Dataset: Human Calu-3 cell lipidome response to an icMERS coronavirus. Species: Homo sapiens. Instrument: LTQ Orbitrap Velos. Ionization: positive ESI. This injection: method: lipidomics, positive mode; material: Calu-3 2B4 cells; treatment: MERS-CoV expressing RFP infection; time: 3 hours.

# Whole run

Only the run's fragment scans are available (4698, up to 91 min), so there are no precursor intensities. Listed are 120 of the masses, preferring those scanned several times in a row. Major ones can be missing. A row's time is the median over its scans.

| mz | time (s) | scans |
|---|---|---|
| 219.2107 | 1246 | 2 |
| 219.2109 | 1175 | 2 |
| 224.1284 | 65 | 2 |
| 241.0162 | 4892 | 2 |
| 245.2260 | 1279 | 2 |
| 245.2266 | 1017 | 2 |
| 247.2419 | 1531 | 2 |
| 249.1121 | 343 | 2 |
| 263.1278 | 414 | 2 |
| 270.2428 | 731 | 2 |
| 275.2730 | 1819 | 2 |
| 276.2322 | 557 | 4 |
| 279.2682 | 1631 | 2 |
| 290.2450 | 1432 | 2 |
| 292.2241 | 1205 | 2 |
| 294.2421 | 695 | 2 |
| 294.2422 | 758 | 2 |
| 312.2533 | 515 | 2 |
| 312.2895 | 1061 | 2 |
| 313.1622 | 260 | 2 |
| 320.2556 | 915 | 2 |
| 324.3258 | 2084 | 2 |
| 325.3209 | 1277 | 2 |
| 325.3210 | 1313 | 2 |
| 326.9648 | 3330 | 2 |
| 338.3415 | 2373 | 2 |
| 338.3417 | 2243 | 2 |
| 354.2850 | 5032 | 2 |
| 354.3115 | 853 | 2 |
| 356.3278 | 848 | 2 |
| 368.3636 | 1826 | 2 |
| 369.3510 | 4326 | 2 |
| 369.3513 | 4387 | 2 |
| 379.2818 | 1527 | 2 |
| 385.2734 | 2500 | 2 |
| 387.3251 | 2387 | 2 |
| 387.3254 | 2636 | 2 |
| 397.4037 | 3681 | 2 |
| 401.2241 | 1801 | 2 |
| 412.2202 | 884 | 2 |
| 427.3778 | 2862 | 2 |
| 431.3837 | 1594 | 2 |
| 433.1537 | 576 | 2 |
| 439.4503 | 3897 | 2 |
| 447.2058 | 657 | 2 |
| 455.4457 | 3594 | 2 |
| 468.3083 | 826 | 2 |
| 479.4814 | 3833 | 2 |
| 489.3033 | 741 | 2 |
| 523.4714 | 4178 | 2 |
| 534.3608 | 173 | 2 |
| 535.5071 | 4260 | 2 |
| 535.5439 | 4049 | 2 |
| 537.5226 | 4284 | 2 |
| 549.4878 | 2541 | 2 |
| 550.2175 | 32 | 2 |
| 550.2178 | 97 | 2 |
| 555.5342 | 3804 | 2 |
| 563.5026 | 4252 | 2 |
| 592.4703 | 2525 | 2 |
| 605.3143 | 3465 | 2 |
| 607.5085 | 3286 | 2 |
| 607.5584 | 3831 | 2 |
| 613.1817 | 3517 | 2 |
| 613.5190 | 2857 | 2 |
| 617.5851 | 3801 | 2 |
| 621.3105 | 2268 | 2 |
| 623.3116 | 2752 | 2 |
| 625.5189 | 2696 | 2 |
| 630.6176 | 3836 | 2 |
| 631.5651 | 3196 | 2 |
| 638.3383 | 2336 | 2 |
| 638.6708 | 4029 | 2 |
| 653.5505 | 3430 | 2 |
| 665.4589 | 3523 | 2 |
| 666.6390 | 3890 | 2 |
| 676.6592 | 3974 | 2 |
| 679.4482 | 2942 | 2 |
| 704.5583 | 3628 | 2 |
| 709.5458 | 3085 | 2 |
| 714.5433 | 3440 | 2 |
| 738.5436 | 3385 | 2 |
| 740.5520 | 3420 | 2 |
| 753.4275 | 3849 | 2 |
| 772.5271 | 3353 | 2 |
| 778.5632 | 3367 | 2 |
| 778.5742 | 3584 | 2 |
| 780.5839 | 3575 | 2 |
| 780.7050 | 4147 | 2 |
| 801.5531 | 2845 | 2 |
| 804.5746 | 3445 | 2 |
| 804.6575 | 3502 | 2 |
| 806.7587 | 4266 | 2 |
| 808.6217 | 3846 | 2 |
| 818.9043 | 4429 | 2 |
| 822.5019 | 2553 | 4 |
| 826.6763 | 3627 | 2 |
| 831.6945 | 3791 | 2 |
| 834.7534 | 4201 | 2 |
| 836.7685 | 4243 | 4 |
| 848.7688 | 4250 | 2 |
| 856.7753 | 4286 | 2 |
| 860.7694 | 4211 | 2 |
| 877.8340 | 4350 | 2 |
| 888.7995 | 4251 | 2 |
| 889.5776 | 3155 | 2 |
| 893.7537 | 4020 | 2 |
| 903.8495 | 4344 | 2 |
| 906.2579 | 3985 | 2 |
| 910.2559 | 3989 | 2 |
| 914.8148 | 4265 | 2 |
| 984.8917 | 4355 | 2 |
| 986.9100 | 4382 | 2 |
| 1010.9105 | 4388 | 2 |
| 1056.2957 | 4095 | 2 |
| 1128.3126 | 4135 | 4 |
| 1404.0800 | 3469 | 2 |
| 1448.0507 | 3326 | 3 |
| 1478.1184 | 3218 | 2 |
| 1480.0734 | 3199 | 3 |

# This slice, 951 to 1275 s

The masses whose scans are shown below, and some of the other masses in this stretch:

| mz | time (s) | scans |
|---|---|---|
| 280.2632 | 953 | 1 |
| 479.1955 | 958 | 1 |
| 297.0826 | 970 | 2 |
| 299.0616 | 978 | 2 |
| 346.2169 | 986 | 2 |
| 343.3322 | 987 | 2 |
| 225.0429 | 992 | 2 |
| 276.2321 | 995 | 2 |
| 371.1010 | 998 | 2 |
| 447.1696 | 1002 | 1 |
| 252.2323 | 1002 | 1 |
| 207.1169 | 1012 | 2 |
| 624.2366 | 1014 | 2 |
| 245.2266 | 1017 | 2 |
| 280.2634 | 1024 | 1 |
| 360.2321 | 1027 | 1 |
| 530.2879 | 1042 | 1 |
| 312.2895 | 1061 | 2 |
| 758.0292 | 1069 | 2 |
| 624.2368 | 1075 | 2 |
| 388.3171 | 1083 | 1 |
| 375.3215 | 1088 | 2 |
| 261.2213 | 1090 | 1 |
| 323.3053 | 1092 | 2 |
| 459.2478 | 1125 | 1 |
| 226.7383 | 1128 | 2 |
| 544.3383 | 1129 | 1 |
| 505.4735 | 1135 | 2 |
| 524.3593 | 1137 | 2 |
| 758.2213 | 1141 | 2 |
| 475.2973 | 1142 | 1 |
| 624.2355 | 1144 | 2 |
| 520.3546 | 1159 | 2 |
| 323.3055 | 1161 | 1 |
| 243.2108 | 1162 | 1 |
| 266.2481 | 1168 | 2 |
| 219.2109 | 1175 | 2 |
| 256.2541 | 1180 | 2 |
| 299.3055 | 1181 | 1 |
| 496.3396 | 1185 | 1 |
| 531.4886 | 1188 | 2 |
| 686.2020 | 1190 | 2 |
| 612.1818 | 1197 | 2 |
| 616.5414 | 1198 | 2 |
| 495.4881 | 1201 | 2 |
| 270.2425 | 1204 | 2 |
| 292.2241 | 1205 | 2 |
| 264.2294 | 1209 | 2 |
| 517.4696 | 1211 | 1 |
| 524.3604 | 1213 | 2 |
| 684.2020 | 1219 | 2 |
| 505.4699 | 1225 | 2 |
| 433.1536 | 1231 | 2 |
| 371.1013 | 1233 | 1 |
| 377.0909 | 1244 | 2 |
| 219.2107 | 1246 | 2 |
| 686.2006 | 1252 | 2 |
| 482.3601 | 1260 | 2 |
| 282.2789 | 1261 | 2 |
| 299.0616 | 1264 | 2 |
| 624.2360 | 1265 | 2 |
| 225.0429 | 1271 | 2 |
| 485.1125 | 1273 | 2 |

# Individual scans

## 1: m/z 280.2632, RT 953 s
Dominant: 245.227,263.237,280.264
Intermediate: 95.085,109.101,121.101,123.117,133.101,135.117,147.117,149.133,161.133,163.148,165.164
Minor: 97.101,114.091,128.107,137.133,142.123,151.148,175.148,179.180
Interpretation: Composition C18H34NO+; not identified further. Confidence 1.00.
Assigned peaks: 95.085 = C7H11+ (C11H23NO lost); 97.101 = C7H13+ (C11H21NO lost); 109.101 = C8H13+ (C10H21NO lost); 114.091 = C6H12NO+ (C12H22 lost); 121.101 = C9H13+ (C9H21NO lost); 123.117 = C9H15+ (C9H19NO lost); 128.107 = C7H14NO+ (C11H20 lost); 133.101 = C10H13+; 135.117 = C10H15+ (C8H19NO lost); 137.133 = C10H17+ (C8H17NO lost); 142.123 = C8H16NO+ (C10H18 lost); 147.117 = C11H15+; 149.133 = C11H17+ (C7H17NO lost); 151.148 = C11H19+ (C7H15NO lost); 163.148 = C12H19+ (C6H15NO lost); 165.164 = C12H21+ (C6H13NO lost); 179.180 = C13H23+ (C5H11NO lost); 245.227 = C18H29+ (H2O + NH3 lost); 263.237 = C18H31O+ (NH3 lost); 280.264 = C18H34NO+ (precursor)

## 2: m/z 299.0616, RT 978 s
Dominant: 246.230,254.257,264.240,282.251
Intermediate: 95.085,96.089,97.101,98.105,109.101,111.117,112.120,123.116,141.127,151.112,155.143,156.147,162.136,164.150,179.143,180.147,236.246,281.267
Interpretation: Fragments with one fitting formula: 97.101 C7H13+, 95.085 C7H11+.

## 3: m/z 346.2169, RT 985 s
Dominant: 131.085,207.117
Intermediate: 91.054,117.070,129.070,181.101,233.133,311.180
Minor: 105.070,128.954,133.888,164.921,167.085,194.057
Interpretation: Best ion formula, uncertain: C24H28NO+. Confidence 0.82.
Assigned peaks: 91.054 = C7H7+; 105.070 = C8H9+; 117.070 = C9H9+; 129.070 = C10H9+; 131.085 = C10H11+; 167.085 = C13H11+ (C11H17NO lost); 181.101 = C14H13+ (C10H15NO lost); 207.117 = C16H15+ (C8H13NO lost); 233.133 = C18H17+ (C6H11NO lost); 311.180 = C24H23+ (H2O + NH3 lost)

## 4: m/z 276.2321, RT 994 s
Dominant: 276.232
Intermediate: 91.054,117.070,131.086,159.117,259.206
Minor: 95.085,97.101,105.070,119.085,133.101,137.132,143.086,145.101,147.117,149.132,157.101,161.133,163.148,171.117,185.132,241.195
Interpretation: Composition C18H30NO+; not identified further. Confidence 0.97.
Assigned peaks: 91.054 = C7H7+ (C11H23NO lost); 95.085 = C7H11+ (C11H19NO lost); 97.101 = C7H13+ (C11H17NO lost); 105.070 = C8H9+ (C10H21NO lost); 117.070 = C9H9+ (C9H21NO lost); 119.085 = C9H11+ (C9H19NO lost); 131.086 = C10H11+ (C8H19NO lost); 133.101 = C10H13+ (C8H17NO lost); 137.132 = C10H17+ (C8H13NO lost); 143.086 = C11H11+; 145.101 = C11H13+ (C7H17NO lost); 147.117 = C11H15+ (C7H15NO lost); 149.132 = C11H17+ (C7H13NO lost); 159.117 = C12H15+ (C6H15NO lost); 161.133 = C12H17+ (C6H13NO lost); 163.148 = C12H19+ (C6H11NO lost); 241.195 = C18H25+ (H2O + NH3 lost); 259.206 = C18H27O+ (NH3 lost); 276.232 = C18H30NO+ (precursor)

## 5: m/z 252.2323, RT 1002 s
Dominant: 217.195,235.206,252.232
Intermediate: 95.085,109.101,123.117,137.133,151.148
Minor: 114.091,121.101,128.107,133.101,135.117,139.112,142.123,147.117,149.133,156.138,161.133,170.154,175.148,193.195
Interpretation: Composition C16H30NO+; not identified further. Confidence 0.98. Class: Fatty Acyls.
Assigned peaks: 95.085 = C7H11+ (C9H19NO lost); 109.101 = C8H13+ (C8H17NO lost); 114.091 = C6H12NO+ (C10H18 lost); 121.101 = C9H13+ (C7H17NO lost); 123.117 = C9H15+ (C7H15NO lost); 128.107 = C7H14NO+ (C9H16 lost); 133.101 = C10H13+; 135.117 = C10H15+ (C6H15NO lost); 137.133 = C10H17+ (C6H13NO lost); 139.112 = C9H15O+ (C7H15N lost); 142.123 = C8H16NO+ (C8H14 lost); 149.133 = C11H17+ (C5H13NO lost); 151.148 = C11H19+ (C5H11NO lost); 156.138 = C9H18NO+ (C7H12 lost); 170.154 = C10H20NO+ (C6H10 lost); 175.148 = C13H19+; 193.195 = C14H25+ (C2H5NO lost); 217.195 = C16H25+ (H2O + NH3 lost); 235.206 = C16H27O+ (NH3 lost); 252.232 = C16H30NO+ (precursor)

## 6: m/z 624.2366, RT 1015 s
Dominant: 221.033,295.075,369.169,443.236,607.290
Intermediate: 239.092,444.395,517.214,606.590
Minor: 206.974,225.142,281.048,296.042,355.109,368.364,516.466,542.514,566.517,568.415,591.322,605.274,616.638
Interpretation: Likely siloxane background ion. This scan alone may not settle the call. Confidence 0.93.

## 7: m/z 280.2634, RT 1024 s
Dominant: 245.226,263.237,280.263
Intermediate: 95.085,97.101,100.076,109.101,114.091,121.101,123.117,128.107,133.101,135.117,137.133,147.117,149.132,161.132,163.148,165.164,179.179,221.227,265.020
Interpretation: C18H34NO+; most likely C18H33NO as [M+H]+. No structure assigned. Confidence 0.87.
Assigned peaks: 95.085 = C7H11+ (C11H23NO lost); 97.101 = C7H13+ (C11H21NO lost); 100.076 = C5H10NO+ (C13H24 lost); 109.101 = C8H13+ (C10H21NO lost); 114.091 = C6H12NO+ (C12H22 lost); 121.101 = C9H13+ (C9H21NO lost); 123.117 = C9H15+ (C9H19NO lost); 128.107 = C7H14NO+ (C11H20 lost); 133.101 = C10H13+; 135.117 = C10H15+ (C8H19NO lost); 137.133 = C10H17+ (C8H17NO lost); 147.117 = C11H15+; 149.132 = C11H17+ (C7H17NO lost); 163.148 = C12H19+ (C6H15NO lost); 165.164 = C12H21+ (C6H13NO lost); 179.179 = C13H23+ (C5H11NO lost); 221.227 = C16H29+ (C2H5NO lost); 245.226 = C18H29+ (H2O + NH3 lost); 263.237 = C18H31O+ (NH3 lost); 280.263 = C18H34NO+ (precursor)

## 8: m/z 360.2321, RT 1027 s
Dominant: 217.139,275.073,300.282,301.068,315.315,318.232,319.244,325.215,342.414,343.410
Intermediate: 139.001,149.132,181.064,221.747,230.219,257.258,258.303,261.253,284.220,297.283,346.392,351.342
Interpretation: Fragments with one fitting formula: 149.132 C11H17+.

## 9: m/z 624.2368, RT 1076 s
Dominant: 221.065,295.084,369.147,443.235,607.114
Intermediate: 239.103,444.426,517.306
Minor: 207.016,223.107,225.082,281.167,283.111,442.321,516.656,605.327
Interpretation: Likely siloxane background ion. This scan alone may not settle the call. Confidence 0.93.

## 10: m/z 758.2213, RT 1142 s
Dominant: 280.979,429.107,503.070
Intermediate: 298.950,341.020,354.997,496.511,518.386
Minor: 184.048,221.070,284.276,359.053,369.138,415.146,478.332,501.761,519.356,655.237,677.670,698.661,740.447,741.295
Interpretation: Likely siloxane background ion. This scan alone may not settle the call. Confidence 0.93.

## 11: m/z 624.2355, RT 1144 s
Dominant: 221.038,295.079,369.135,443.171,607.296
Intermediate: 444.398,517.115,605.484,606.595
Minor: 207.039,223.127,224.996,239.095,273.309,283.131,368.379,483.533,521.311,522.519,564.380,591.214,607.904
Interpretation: Likely siloxane background ion. This scan alone may not settle the call. Confidence 0.93.

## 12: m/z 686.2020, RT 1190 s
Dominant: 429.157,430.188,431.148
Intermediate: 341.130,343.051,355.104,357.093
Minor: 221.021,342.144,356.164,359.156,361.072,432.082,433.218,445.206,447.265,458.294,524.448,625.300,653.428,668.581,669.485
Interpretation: Likely siloxane background ion. This scan alone may not settle the call. Confidence 0.93.

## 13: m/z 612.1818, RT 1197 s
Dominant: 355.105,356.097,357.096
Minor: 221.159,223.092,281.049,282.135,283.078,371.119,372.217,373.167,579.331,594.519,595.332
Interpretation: Formula candidates: C29H30N3O12+ 0.15.

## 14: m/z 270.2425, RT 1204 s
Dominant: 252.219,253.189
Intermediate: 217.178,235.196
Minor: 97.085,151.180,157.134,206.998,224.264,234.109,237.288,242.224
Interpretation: Best ion formula, uncertain: C16H32NO2+. Much of the strong signal is not assigned to this ion.

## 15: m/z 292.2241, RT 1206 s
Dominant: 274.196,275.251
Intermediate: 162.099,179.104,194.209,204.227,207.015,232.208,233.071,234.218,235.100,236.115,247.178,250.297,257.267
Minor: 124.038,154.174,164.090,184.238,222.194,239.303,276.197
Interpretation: Best ion formula, uncertain: C16H31NNaO2+. This ion alone may not settle the call. Much of the strong signal is not assigned to this ion.

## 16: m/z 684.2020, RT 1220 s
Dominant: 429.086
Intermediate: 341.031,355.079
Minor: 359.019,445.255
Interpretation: Likely siloxane background ion. Confidence 0.95.

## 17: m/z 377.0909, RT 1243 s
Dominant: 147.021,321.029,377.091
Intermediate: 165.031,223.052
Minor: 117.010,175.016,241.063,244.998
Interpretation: Likely metal adduct ion. Confidence 0.66.

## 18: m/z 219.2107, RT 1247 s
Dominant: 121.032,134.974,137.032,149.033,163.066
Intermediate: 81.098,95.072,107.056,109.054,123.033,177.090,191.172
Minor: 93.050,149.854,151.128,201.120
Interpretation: Composition C16H27+; not identified further. This scan alone may not settle the call. Much of the strong signal is not assigned to this ion.

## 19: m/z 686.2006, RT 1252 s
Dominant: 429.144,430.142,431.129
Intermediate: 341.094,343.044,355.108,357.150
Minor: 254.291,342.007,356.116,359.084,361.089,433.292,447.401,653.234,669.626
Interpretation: Likely siloxane background ion. This scan alone may not settle the call. Confidence 0.93.

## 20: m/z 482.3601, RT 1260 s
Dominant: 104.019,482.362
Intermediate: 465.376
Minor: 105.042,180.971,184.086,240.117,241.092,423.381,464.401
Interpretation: Composition C24H53NO6P+; not identified further. This scan alone may not settle the call.

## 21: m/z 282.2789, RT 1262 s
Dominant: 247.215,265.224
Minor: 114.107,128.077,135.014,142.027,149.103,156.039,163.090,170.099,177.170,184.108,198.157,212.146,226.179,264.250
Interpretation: Best ion formula, uncertain: C18H36NO+. Much of the strong signal is not assigned to this ion.

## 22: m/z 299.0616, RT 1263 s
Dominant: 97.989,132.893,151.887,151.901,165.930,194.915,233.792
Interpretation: Likely inorganic or metal-containing ion. Confidence 0.65.

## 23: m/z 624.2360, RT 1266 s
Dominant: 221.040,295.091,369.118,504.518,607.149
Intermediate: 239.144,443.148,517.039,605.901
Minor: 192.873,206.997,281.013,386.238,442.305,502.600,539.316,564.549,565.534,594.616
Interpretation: Likely siloxane background ion. This scan alone may not settle the call. Confidence 0.93.

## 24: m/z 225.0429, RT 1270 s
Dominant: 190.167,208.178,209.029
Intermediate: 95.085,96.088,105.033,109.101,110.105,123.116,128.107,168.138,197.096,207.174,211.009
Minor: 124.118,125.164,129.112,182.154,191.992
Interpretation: No confident match or formula.

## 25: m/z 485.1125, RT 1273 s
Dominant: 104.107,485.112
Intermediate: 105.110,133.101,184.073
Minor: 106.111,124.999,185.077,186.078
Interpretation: Fragments with one fitting formula: 133.101 C10H13+, 104.107 C5H14NO+. Often a marker: 104.107 (choline); isomers are possible.

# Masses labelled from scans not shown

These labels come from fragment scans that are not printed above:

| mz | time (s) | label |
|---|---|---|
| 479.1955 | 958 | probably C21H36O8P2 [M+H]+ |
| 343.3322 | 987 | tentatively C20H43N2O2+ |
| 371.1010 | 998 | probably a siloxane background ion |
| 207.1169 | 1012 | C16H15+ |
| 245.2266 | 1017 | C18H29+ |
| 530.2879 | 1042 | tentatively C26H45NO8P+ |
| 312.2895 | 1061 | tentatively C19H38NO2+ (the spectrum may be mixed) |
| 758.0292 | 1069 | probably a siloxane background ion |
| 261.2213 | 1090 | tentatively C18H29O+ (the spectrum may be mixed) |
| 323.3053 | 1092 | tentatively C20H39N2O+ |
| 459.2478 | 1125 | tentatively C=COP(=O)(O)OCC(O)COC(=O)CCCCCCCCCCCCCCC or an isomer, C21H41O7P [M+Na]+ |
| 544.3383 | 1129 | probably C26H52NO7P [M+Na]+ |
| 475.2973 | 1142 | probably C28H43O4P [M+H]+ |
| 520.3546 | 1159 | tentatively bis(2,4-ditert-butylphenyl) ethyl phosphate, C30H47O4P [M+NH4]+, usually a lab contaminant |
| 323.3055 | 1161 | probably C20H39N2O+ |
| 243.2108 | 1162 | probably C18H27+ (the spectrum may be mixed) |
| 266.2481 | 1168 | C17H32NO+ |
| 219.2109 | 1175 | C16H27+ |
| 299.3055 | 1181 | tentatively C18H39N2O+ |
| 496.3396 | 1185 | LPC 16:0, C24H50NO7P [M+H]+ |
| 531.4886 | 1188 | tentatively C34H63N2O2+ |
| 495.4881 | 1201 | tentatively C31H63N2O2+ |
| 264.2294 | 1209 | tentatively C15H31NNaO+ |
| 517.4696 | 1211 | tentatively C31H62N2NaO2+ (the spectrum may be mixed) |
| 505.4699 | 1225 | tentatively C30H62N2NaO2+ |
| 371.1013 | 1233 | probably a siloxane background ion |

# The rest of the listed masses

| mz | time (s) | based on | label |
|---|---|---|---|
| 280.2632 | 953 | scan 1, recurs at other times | C18H34NO+ (perhaps background, or a peak's tail) |
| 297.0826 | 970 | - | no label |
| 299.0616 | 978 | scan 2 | no label |
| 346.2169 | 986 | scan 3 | tentatively C24H28NO+ |
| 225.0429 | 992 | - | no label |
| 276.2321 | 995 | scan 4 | C18H30NO+ |
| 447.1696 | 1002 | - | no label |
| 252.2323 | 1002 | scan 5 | C16H30NO+ |
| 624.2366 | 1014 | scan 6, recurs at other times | probably a siloxane background ion (perhaps background, or a peak's tail) |
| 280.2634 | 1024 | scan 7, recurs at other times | probably C18H33NO [M+H]+ (perhaps background, or a peak's tail) |
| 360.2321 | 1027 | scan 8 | no label |
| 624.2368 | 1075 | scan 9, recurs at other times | probably a siloxane background ion (perhaps background, or a peak's tail) |
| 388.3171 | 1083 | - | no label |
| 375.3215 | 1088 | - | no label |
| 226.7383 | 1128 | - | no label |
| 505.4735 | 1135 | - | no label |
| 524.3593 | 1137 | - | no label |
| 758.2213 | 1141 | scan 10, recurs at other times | probably a siloxane background ion (perhaps background, or a peak's tail) |
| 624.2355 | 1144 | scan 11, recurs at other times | probably a siloxane background ion (perhaps background, or a peak's tail) |
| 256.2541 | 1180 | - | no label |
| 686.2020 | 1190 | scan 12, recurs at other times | probably a siloxane background ion (perhaps background, or a peak's tail) |
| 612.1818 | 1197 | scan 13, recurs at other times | no label (perhaps background, or a peak's tail) |
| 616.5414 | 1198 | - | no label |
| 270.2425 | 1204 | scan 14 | tentatively C16H32NO2+ (the spectrum may be mixed) |
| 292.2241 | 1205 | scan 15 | tentatively C16H31NNaO2+ (the spectrum may be mixed) |
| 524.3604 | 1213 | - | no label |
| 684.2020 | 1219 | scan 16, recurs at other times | probably a siloxane background ion (perhaps background, or a peak's tail) |
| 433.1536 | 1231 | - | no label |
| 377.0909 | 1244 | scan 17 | probably a metal adduct ion |
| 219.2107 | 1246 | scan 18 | probably C16H27+ (the spectrum may be mixed) |
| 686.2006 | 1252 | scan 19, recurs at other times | probably a siloxane background ion (perhaps background, or a peak's tail) |
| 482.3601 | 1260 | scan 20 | probably C24H53NO6P+ |
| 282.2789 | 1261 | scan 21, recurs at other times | tentatively C18H36NO+ (the spectrum may be mixed) (perhaps background, or a peak's tail) |
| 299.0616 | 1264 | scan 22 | probably an inorganic or metal-containing ion |
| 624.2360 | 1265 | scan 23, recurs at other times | probably a siloxane background ion (perhaps background, or a peak's tail) |
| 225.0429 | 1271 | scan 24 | no label |
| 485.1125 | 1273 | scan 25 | no label |